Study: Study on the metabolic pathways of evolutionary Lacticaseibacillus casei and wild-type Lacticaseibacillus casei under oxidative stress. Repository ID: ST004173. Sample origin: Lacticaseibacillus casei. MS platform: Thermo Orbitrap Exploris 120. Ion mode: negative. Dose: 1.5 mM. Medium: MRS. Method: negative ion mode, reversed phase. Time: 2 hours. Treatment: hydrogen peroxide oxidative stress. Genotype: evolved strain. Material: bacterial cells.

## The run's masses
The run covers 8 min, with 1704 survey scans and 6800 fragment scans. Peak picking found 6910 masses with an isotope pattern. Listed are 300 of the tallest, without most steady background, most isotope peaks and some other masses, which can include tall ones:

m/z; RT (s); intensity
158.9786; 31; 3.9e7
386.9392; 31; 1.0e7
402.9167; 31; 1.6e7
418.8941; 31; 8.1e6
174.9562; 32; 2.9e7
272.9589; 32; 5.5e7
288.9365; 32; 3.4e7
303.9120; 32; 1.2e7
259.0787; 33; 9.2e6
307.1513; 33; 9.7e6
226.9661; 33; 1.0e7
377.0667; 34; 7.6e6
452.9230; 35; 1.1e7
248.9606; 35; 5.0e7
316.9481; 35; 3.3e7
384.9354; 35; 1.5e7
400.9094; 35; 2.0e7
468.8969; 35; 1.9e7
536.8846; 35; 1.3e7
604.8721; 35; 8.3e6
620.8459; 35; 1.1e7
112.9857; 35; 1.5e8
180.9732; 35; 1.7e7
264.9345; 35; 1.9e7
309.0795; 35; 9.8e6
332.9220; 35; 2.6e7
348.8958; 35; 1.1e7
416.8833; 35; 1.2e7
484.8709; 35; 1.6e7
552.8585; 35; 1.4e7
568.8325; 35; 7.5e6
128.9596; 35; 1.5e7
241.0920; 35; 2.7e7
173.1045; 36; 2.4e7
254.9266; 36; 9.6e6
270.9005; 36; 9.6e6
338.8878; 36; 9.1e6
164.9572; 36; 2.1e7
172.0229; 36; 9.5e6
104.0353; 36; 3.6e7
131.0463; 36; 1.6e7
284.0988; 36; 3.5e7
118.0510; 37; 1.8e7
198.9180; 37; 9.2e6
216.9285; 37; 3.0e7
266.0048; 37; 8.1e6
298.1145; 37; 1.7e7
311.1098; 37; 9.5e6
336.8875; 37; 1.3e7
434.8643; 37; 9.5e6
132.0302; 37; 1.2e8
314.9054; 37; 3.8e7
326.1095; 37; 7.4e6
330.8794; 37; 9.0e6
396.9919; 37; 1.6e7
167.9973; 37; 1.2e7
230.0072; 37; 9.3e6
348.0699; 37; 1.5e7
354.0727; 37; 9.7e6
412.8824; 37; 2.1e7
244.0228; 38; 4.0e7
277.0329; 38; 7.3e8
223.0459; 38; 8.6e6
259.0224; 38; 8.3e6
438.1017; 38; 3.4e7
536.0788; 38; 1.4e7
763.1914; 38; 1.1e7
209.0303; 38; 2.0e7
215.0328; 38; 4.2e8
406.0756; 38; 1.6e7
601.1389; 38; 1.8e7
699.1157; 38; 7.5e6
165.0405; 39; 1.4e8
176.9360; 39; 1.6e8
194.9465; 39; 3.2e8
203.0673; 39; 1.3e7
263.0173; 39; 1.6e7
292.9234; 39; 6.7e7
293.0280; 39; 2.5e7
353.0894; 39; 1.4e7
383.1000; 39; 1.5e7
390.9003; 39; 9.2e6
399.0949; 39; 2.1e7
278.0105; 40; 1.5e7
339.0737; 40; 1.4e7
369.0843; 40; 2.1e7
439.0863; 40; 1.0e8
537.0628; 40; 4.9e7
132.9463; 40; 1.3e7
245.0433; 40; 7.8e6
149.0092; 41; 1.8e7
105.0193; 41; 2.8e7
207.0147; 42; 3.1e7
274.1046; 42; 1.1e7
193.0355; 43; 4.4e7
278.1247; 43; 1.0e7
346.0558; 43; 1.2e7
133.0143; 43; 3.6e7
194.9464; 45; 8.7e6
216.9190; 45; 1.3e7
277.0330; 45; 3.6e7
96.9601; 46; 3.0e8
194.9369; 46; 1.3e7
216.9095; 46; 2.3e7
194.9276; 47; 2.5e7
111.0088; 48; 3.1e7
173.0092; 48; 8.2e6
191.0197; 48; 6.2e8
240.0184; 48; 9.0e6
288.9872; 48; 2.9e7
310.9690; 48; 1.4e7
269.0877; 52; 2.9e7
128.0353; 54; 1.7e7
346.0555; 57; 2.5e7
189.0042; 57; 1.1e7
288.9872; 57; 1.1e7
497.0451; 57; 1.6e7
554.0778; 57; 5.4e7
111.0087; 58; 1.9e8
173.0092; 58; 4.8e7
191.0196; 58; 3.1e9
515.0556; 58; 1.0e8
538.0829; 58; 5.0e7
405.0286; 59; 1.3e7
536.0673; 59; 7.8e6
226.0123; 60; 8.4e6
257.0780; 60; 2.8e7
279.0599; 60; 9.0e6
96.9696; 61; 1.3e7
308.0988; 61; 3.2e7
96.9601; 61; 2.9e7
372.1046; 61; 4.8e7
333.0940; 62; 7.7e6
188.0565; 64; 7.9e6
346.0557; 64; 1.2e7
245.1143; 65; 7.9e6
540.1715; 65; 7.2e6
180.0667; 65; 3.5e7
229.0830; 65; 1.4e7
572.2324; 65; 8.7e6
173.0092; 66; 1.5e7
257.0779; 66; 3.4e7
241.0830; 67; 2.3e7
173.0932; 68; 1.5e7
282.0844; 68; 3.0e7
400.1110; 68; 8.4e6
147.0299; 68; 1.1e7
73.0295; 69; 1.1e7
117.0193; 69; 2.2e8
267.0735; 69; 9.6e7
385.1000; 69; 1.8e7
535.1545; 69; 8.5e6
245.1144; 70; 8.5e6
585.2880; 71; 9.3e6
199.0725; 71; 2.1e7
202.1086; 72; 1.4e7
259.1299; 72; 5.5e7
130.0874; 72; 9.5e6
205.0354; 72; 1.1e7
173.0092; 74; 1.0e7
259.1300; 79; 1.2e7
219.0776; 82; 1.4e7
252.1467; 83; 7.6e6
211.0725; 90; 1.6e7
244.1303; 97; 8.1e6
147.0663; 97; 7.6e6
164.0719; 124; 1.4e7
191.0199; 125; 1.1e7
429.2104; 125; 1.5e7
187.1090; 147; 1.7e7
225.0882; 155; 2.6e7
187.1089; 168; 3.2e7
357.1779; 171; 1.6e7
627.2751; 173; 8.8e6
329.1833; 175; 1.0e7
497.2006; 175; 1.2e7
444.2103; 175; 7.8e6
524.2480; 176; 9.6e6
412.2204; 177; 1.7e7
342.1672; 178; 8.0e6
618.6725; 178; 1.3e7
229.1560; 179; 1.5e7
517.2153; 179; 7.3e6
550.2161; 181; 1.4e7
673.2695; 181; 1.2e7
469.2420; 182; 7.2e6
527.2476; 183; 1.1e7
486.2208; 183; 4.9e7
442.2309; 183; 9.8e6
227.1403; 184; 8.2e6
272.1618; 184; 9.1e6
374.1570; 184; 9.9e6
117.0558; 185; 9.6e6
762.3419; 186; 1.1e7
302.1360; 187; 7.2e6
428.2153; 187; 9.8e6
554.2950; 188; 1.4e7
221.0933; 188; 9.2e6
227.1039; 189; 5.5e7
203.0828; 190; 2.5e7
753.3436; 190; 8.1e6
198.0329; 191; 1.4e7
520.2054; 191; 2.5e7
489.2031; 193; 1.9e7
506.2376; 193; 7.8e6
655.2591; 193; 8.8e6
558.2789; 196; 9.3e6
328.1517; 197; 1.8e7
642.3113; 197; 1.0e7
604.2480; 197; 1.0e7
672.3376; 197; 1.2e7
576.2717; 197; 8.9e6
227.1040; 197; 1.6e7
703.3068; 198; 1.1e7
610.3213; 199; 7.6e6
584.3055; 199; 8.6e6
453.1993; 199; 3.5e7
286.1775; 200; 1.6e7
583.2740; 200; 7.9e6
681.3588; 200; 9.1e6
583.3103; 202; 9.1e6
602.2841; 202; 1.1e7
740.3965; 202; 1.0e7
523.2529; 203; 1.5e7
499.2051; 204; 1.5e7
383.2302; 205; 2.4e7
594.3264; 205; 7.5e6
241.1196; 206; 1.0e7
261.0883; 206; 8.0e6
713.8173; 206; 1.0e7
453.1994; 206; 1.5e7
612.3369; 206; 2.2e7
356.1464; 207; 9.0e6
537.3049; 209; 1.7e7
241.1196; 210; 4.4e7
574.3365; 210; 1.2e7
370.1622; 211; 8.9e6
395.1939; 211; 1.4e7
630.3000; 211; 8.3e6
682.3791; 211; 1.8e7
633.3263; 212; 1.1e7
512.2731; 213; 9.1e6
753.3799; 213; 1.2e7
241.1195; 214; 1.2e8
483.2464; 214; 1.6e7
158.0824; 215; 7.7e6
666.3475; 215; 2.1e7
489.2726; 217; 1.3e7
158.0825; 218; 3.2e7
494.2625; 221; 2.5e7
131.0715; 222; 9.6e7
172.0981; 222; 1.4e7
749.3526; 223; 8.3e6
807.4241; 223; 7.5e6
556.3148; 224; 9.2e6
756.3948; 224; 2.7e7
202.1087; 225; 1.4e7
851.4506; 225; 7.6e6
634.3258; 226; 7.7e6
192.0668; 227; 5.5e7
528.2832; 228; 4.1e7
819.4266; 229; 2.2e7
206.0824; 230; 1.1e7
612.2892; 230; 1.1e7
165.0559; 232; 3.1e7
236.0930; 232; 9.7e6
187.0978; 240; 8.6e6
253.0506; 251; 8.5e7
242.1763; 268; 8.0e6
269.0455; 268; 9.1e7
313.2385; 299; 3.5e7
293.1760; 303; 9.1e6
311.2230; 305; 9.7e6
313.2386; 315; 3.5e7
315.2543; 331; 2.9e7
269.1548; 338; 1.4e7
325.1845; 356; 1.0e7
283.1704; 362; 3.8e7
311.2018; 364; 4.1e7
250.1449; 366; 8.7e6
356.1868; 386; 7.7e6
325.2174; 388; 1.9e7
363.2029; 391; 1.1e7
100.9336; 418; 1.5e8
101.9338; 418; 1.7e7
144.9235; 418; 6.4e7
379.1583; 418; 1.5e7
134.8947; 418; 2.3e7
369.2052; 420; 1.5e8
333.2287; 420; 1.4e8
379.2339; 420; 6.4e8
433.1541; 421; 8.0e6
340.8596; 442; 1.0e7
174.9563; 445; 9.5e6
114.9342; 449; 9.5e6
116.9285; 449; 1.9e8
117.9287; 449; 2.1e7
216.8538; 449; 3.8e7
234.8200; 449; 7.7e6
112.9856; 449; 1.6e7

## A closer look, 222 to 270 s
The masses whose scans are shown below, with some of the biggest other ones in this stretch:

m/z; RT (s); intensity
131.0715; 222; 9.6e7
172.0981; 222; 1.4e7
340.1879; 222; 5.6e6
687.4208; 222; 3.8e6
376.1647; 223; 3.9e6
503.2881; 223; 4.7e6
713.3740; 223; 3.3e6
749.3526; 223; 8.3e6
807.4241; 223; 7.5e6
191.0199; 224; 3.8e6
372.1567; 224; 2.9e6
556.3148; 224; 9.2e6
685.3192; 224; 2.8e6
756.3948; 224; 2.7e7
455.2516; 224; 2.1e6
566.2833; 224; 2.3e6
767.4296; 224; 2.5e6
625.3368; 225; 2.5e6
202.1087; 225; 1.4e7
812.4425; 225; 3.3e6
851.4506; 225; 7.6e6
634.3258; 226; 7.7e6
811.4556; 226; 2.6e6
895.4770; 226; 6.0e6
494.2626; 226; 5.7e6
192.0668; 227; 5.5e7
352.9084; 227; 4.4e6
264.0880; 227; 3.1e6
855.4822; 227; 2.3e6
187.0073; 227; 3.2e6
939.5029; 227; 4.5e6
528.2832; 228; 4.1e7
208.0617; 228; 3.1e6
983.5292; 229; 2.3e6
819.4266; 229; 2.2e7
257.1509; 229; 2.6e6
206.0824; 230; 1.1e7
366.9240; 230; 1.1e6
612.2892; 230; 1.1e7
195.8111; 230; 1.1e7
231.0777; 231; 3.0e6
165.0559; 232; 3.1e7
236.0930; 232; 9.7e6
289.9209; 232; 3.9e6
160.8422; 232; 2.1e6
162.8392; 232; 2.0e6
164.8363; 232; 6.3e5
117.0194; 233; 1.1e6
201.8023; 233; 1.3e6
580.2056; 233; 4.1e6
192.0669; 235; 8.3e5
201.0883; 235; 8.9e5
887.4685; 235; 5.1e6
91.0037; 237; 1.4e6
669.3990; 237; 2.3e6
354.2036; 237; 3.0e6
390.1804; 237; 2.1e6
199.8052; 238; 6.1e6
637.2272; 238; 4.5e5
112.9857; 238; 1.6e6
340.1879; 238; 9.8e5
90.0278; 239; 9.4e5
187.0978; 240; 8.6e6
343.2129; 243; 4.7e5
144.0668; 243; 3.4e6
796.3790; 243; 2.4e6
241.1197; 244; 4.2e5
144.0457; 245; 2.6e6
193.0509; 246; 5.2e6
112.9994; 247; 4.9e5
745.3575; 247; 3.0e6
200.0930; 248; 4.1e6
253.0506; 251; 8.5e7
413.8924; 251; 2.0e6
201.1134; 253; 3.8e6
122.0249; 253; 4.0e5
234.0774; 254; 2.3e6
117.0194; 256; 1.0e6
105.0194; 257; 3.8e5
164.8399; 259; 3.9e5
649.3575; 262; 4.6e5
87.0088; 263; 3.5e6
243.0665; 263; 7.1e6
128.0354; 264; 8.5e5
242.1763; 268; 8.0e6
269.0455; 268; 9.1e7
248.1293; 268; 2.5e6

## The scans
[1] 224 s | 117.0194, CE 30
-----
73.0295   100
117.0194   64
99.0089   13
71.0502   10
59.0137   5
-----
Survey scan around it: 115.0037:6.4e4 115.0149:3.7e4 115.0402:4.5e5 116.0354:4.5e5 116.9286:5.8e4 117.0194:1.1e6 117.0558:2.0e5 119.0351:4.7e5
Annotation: Composition C4H5O4-; not identified further.
Assigned peaks: m/z 117.0194 precursor; m/z 99.0089 C4H3O3-; m/z 73.0295 C3H5O2-; m/z 59.0137 C2H3O2-

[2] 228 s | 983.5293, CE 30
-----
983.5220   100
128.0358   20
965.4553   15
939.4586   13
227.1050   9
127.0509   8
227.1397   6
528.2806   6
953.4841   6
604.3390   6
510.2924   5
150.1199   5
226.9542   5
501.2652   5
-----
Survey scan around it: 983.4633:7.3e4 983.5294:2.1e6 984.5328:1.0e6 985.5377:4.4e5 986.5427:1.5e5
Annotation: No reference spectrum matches. Formula: undetermined. Small ions: 128.0358 C5H6NO3-, 127.0509 C5H7N2O2-.

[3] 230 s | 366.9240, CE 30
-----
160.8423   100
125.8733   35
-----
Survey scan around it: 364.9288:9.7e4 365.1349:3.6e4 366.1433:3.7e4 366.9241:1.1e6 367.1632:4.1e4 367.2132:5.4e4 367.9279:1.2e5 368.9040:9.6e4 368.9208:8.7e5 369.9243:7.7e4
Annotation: Reads as inorganic or metal-containing ion.

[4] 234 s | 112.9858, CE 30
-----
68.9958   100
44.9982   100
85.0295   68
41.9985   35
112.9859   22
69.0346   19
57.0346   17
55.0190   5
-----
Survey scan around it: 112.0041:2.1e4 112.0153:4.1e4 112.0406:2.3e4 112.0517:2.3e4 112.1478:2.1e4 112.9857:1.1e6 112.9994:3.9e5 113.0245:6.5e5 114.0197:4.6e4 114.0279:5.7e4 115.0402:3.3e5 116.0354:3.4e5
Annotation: Tentatively Trifluoroacetic acid, O=C(O)C(F)(F)F (C2HF3O2, [M-H]-). Much of the strong signal is not assigned to this ion. The spectrum may be mixed.

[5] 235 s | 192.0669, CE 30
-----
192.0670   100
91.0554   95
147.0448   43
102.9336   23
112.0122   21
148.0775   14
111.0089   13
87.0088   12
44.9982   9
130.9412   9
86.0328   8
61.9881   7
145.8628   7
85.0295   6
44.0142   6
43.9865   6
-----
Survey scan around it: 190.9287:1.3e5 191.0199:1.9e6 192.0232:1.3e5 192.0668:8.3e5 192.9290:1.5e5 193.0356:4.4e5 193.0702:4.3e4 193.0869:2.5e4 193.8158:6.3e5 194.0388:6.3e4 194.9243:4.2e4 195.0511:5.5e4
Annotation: Tentatively N-Formyl-phenylalanine, O=CNC(Cc1ccccc1)C(=O)O (C10H11NO3, [M-H]-).
Chance of each structure for C10H11NO3 [M-H]-: 0.61 N-Formyl-phenylalanine, O=CNC(Cc1ccccc1)C(=O)O; 0.07 (1-formamido-2-phenylethyl) formate, O=CNC(Cc1ccccc1)OC=O; 0.32 something else
Assigned peaks: m/z 192.0670 precursor; m/z 148.0775 C9H10NO-; m/z 147.0448 C9H7O2-; m/z 111.0089 C5H3O3-; m/z 91.0554 C7H7-; m/z 87.0088 C3H3O3-; m/z 85.0295 C4H5O2-; m/z 44.9982 CHO2-; m/z 44.0142 CH2NO-

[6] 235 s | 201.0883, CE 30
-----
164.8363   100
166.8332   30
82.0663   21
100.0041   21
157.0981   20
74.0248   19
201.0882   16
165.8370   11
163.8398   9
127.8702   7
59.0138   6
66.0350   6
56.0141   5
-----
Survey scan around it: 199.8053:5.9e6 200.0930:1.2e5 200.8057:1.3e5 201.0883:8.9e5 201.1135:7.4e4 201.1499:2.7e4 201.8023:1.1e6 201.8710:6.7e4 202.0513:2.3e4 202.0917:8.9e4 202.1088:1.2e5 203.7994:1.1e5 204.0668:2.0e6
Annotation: Ion C8H13N2O4-, likely [M-H]- of C8H14N2O4; structure open. Much of the strong signal is not assigned to this ion. The spectrum may be mixed.

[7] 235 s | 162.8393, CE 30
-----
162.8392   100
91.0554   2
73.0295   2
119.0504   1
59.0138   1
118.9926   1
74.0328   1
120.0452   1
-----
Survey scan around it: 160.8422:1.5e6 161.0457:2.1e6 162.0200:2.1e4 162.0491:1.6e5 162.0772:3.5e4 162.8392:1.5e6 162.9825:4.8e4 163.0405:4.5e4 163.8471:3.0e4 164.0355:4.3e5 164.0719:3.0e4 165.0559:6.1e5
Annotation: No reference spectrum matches. Formula: undetermined.

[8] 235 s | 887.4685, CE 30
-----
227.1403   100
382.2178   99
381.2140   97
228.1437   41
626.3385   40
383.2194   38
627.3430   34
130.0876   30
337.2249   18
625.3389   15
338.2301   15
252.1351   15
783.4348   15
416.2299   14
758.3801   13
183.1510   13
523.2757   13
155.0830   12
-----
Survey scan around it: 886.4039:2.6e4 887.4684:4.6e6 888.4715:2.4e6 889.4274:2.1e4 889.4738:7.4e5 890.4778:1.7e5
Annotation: Ion C46H63N8O10-, likely [M-H]- of C46H64N8O10; structure open.
Assigned peaks: m/z 523.2757 C23H37N7O7-•; m/z 382.2178 C27H28NO-; m/z 337.2249 C17H29N4O3-; m/z 252.1351 C12H18N3O3-; m/z 227.1403 C11H19N2O3-; m/z 183.1510 C10H19N2O-; m/z 155.0830 C7H11N2O2-; m/z 130.0876 C6H12NO2-

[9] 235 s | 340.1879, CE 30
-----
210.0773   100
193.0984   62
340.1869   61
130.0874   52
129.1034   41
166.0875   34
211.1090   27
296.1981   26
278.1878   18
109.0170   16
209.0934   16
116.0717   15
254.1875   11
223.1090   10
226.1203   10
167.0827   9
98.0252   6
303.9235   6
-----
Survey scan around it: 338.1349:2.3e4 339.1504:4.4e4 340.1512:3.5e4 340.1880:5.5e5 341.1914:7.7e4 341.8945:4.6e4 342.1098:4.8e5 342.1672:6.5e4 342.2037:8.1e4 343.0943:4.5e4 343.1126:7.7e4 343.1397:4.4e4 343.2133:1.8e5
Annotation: Ion C16H26N3O5-, likely [M-H]- of C16H27N3O5; structure open. A better scan would help confirm this.
Assigned peaks: m/z 340.1869 precursor; m/z 296.1981 C15H26N3O3-; m/z 278.1878 C15H24N3O2-; m/z 254.1875 C13H24N3O2-; m/z 226.1203 C10H16N3O3-; m/z 223.1090 C11H15N2O3-; m/z 211.1090 C10H15N2O3-; m/z 210.0773 C10H12NO4-; m/z 209.0934 C10H13N2O3-; m/z 193.0984 C10H13N2O2-; m/z 167.0827 C8H11N2O2-; m/z 166.0875 C9H12NO2-; m/z 130.0874 C6H12NO2-; m/z 129.1034 C6H13N2O-; m/z 116.0717 C5H10NO2-; m/z 109.0170 C5H3NO2-•; m/z 98.0252 C4H4NO2-

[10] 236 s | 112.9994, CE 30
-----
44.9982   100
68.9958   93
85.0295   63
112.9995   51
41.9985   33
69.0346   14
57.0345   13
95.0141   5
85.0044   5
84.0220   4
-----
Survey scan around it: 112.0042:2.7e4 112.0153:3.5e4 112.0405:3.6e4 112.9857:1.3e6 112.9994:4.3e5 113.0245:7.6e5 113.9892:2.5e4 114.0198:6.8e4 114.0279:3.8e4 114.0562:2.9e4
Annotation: Ion C3HN2O3-, likely [M-H]- of C3H2N2O3; structure open. The spectrum may be mixed.

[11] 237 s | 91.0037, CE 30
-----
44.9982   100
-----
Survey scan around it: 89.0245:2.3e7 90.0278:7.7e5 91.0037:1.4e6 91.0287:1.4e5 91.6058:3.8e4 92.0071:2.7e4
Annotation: Composition C2H3O4-; not identified further. A better scan would help confirm this.
Assigned peaks: m/z 44.9982 CHO2-

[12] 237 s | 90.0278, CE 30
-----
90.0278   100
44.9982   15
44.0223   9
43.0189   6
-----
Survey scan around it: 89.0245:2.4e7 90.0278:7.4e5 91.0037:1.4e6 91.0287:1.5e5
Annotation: Composition C3H5O3-; not identified further. The selected precursor is its M+1 isotope peak.

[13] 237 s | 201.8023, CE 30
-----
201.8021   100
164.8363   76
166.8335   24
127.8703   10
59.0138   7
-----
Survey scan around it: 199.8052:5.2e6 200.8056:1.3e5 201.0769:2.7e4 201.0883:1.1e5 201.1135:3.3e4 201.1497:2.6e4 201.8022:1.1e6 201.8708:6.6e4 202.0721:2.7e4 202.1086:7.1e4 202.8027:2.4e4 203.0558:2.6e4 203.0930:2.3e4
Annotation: Reads as inorganic or metal-containing ion.

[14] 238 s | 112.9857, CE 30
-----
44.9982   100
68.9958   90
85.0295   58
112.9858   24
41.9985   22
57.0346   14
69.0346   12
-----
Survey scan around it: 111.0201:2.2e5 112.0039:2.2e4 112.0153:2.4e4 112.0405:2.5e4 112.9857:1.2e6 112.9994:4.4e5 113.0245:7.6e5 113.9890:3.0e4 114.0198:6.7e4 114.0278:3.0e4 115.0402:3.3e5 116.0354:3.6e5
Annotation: Composition C2F3O2-; not identified further. Much of the strong signal is not assigned to this ion. The spectrum may be mixed.

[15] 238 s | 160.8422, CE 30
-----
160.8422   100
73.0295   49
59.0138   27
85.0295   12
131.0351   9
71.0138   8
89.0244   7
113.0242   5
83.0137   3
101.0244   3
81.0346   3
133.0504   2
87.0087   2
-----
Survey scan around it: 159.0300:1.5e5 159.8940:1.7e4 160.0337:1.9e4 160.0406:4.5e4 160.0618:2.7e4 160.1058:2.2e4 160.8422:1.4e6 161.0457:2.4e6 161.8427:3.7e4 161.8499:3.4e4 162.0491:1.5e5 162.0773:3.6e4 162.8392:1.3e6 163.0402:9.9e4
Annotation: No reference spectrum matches. Formula: undetermined. The spectrum may be mixed.

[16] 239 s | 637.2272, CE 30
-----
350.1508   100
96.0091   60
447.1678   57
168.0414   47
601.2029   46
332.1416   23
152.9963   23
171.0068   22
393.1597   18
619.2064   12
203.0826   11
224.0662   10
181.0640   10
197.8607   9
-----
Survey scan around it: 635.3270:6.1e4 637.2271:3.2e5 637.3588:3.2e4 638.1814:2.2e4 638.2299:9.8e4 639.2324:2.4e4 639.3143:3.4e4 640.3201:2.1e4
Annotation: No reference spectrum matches. Formula: undetermined. Small ions: 168.0414 C6H6N3O3-, 96.0091 C4H2NO2-.

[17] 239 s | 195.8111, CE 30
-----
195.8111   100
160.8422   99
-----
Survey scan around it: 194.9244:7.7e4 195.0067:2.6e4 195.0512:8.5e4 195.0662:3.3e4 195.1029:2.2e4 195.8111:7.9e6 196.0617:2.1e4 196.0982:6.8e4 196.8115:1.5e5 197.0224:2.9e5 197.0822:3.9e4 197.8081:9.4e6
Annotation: Reads as inorganic or metal-containing ion.

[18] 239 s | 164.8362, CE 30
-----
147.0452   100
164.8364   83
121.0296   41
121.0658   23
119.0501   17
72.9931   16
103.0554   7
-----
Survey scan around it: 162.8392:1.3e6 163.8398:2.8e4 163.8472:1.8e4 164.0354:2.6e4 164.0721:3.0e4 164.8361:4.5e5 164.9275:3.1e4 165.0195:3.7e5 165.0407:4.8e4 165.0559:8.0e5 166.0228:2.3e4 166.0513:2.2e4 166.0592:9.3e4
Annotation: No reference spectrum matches. Formula: undetermined. The spectrum may be mixed.

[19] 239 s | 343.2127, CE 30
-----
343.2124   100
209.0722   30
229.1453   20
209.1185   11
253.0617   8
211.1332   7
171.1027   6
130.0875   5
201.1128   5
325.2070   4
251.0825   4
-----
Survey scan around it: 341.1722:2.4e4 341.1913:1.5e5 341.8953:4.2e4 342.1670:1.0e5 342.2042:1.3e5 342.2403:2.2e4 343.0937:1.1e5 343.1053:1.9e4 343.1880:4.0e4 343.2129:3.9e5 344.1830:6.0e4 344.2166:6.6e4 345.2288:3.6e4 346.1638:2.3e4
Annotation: Ion C18H31O6-, likely [M-H]- of C18H32O6; structure open.

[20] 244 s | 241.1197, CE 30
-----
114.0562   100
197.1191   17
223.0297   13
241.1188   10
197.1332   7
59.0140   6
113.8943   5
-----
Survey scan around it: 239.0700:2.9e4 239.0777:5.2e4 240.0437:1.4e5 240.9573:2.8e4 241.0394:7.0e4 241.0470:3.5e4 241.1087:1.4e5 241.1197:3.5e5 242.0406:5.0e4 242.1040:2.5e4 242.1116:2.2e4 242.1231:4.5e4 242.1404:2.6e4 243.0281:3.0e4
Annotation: Ion C11H17N2O4-, likely [M-H]- of C11H18N2O4; structure open. Likely class: Carboxylic acids and derivatives. A better scan would help confirm this.
Assigned peaks: m/z 241.1188 precursor; m/z 114.0562 C5H8NO2-; m/z 59.0140 C2H3O2-

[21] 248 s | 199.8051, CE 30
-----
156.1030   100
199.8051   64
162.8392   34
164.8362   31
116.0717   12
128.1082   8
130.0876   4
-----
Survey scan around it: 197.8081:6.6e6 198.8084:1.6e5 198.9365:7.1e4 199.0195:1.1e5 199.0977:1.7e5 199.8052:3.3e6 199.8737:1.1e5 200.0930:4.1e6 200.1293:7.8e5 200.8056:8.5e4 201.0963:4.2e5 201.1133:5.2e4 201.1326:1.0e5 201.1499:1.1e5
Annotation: Reads as inorganic or metal-containing ion. A better scan would help confirm this. The spectrum may be mixed.

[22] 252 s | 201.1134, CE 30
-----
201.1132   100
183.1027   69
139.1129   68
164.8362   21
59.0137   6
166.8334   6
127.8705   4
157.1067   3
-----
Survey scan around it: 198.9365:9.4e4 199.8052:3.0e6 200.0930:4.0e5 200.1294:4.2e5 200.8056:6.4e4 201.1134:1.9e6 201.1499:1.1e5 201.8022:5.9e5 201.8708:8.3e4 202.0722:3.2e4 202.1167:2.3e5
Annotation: [M-H]- of C10H18O4, probably Sebacic acid, O=C(O)CCCCCCCCC(=O)O. Likely class: Fatty Acyls.
Chance of each structure for C10H18O4 [M-H]-: 0.79 Sebacic acid, O=C(O)CCCCCCCCC(=O)O; 0.21 something else
Assigned peaks: m/z 201.1132 precursor; m/z 183.1027 C10H15O3-; m/z 139.1129 C9H15O-; m/z 59.0137 C2H3O2- acetate or sugar cross-ring ion

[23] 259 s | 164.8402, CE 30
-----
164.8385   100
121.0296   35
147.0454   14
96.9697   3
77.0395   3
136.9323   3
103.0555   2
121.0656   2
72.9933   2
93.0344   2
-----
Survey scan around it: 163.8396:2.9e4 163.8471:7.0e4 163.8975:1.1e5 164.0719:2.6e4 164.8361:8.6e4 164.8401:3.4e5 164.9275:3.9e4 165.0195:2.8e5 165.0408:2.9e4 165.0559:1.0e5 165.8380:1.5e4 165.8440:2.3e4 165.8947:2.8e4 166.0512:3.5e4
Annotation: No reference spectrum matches. Formula: undetermined. The spectrum may be mixed.

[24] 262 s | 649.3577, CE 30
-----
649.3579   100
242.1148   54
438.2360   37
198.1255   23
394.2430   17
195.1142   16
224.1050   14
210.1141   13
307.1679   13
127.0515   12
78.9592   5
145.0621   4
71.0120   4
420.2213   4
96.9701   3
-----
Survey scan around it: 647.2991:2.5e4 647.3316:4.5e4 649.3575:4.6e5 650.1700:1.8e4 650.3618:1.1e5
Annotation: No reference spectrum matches. Formula: undetermined. Small ions: 145.0621 C5H9N2O3-, 127.0515 C5H7N2O2-.

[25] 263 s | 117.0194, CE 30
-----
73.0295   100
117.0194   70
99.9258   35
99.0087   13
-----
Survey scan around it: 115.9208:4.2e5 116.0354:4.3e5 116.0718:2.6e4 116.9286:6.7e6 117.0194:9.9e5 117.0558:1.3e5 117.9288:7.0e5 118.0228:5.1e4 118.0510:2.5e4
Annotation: Composition C4H5O4-; not identified further.
Assigned peaks: m/z 117.0194 precursor; m/z 99.0087 C4H3O3-; m/z 73.0295 C3H5O2-

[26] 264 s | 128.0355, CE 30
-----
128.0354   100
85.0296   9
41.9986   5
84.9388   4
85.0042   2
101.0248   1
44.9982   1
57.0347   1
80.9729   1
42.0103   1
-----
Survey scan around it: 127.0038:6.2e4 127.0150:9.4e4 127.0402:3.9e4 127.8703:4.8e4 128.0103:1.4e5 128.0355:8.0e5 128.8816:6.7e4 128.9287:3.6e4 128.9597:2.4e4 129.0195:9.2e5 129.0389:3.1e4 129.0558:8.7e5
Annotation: Composition C5H6NO3-; not identified further.
Assigned peaks: m/z 128.0354 precursor; m/z 101.0248 C4H5O3-; m/z 85.0296 C4H5O2-; m/z 57.0347 C3H5O-; m/z 44.9982 CHO2-; m/z 41.9986 CNO-

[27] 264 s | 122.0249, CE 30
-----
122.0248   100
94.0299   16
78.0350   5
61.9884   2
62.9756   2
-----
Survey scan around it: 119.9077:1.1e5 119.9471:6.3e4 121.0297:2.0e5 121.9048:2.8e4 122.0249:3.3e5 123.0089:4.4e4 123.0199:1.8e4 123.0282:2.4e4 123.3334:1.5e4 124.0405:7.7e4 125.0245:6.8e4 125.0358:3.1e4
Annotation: Composition C6H4NO2-; not identified further. Likely class: Pyridines and derivatives.
Assigned peaks: m/z 122.0248 precursor; m/z 94.0299 C5H4NO-; m/z 78.0350 C5H4N-

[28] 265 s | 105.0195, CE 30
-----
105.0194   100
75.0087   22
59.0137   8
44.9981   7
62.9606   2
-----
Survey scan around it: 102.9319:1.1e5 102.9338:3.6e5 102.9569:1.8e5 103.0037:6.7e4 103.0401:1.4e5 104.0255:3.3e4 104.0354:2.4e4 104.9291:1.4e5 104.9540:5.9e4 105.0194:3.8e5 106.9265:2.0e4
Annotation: Composition C3H5O4-; not identified further. Likely class: Organooxygen compounds.
Assigned peaks: m/z 105.0194 precursor; m/z 75.0087 C2H3O3-; m/z 59.0137 C2H3O2-; m/z 44.9981 CHO2-

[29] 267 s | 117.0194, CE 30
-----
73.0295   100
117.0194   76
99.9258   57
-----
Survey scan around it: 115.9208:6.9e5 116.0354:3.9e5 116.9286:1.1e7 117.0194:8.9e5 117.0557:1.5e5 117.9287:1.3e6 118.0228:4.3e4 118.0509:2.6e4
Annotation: Composition C4H5O4-; not identified further.
Assigned peaks: m/z 117.0194 precursor; m/z 73.0295 C3H5O2-

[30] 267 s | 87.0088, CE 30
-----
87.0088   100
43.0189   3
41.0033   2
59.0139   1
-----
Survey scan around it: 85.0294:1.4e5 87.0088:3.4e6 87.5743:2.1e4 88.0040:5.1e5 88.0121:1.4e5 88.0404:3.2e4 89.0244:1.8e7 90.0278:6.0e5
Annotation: Composition C3H3O3-; not identified further.
Assigned peaks: m/z 87.0088 precursor; m/z 59.0139 C2H3O2-; m/z 43.0189 C2H3O-; m/z 41.0033 C2HO-

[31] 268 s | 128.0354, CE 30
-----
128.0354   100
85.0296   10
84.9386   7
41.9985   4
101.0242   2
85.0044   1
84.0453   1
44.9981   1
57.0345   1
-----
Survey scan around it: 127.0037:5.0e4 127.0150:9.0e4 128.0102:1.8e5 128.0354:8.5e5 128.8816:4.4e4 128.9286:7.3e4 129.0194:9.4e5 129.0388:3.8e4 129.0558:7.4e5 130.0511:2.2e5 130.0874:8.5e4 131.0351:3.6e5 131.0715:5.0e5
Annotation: Composition C5H6NO3-; not identified further.
Assigned peaks: m/z 128.0354 precursor; m/z 101.0242 C4H5O3-; m/z 85.0296 C4H5O2-; m/z 84.0453 C4H6NO-; m/z 57.0345 C3H5O-; m/z 44.9981 CHO2-; m/z 41.9985 CNO-

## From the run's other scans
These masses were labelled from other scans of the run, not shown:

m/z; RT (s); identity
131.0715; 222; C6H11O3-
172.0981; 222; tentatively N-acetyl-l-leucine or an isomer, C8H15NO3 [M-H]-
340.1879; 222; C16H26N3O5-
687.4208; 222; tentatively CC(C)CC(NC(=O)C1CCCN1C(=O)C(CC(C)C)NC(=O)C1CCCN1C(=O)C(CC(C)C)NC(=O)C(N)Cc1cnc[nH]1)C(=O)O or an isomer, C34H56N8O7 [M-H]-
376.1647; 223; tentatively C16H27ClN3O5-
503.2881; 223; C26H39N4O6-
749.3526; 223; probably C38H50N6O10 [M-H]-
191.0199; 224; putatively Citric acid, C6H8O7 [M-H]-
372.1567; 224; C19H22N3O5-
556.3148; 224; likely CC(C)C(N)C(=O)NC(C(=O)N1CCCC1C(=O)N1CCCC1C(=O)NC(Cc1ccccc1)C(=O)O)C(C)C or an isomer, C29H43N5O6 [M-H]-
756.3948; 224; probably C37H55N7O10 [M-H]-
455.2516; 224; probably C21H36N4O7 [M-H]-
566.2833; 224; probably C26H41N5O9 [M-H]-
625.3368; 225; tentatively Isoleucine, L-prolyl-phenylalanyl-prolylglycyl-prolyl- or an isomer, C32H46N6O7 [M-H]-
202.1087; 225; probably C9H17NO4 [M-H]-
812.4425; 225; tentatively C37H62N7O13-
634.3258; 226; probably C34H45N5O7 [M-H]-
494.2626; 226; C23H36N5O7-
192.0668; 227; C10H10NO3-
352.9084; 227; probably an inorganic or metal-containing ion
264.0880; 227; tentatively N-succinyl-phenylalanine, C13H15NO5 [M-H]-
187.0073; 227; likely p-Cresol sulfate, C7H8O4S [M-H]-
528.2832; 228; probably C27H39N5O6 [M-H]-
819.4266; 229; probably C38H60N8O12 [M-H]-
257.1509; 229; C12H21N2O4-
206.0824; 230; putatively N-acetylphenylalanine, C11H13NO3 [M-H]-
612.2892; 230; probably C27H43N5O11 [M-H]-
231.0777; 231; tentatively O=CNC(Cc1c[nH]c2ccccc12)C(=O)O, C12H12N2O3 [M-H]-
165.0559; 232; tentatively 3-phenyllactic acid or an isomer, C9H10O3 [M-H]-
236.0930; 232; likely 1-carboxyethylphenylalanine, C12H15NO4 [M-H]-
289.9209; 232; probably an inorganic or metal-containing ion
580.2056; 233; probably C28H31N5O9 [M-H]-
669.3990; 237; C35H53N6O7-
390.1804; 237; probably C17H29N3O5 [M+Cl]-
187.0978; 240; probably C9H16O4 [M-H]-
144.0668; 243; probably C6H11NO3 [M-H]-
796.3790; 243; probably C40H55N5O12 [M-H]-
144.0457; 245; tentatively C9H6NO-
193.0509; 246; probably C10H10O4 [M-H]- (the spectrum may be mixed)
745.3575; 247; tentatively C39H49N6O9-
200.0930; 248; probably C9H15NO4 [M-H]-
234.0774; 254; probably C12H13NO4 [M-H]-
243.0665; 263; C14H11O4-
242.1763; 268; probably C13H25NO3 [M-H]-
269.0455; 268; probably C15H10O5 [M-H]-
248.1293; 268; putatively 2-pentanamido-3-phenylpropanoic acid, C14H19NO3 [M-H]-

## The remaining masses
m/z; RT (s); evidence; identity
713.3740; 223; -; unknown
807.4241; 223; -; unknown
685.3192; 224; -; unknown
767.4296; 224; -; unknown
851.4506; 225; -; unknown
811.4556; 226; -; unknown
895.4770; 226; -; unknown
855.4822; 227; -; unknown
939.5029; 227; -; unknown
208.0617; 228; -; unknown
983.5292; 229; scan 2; unknown
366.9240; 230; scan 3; probably an inorganic or metal-containing ion
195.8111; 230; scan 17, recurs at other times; probably an inorganic or metal-containing ion (perhaps background, or a peak's tail)
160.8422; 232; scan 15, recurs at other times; unknown (perhaps background, or a peak's tail)
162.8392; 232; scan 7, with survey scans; probably an isotope peak of 160.8422
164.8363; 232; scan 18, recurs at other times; unknown (perhaps background, or a peak's tail)
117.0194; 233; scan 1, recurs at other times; C4H5O4- (perhaps background, or a peak's tail)
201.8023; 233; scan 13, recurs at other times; probably an inorganic or metal-containing ion (perhaps background, or a peak's tail)
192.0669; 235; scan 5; tentatively N-Formyl-phenylalanine, C10H11NO3 [M-H]-
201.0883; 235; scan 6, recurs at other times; probably C8H14N2O4 [M-H]- (the spectrum may be mixed) (perhaps background, or a peak's tail)
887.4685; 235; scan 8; probably C46H64N8O10 [M-H]-
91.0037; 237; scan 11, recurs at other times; probably C2H3O4- (perhaps background, or a peak's tail)
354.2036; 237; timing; probably [M-H]- of the molecule that gives 390.1804 (C17H29N3O5)
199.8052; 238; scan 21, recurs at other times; probably an inorganic or metal-containing ion (perhaps background, or a peak's tail)
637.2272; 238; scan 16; unknown
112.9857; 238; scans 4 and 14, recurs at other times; tentatively Trifluoroacetic acid, C2HF3O2 [M-H]- (the spectrum may be mixed), usually a lab contaminant (perhaps background, or a peak's tail)
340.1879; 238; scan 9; probably C16H27N3O5 [M-H]-
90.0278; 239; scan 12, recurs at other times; perhaps an isotope peak of C3H5O3- (perhaps background, or a peak's tail)
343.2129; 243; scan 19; probably C18H32O6 [M-H]-
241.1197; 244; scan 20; probably C11H18N2O4 [M-H]-
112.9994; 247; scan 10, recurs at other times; probably C3H2N2O3 [M-H]- (the spectrum may be mixed) (perhaps background, or a peak's tail)
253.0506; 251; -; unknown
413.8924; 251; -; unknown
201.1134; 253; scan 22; likely Sebacic acid, C10H18O4 [M-H]-
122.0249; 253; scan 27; C6H4NO2-
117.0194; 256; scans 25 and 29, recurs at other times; C4H5O4- (perhaps background, or a peak's tail)
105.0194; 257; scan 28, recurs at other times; C3H5O4- (perhaps background, or a peak's tail)
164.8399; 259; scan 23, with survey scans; probably an isotope peak of 162.8428
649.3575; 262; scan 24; unknown
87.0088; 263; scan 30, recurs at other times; C3H3O3- (perhaps background, or a peak's tail)
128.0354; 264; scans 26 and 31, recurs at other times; C5H6NO3- (perhaps background, or a peak's tail)

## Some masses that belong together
- At 237 s, 2 masses probably come from one molecule, C17H29N3O5: 390.1804 [M+Cl]- and 354.2036 [M-H]-.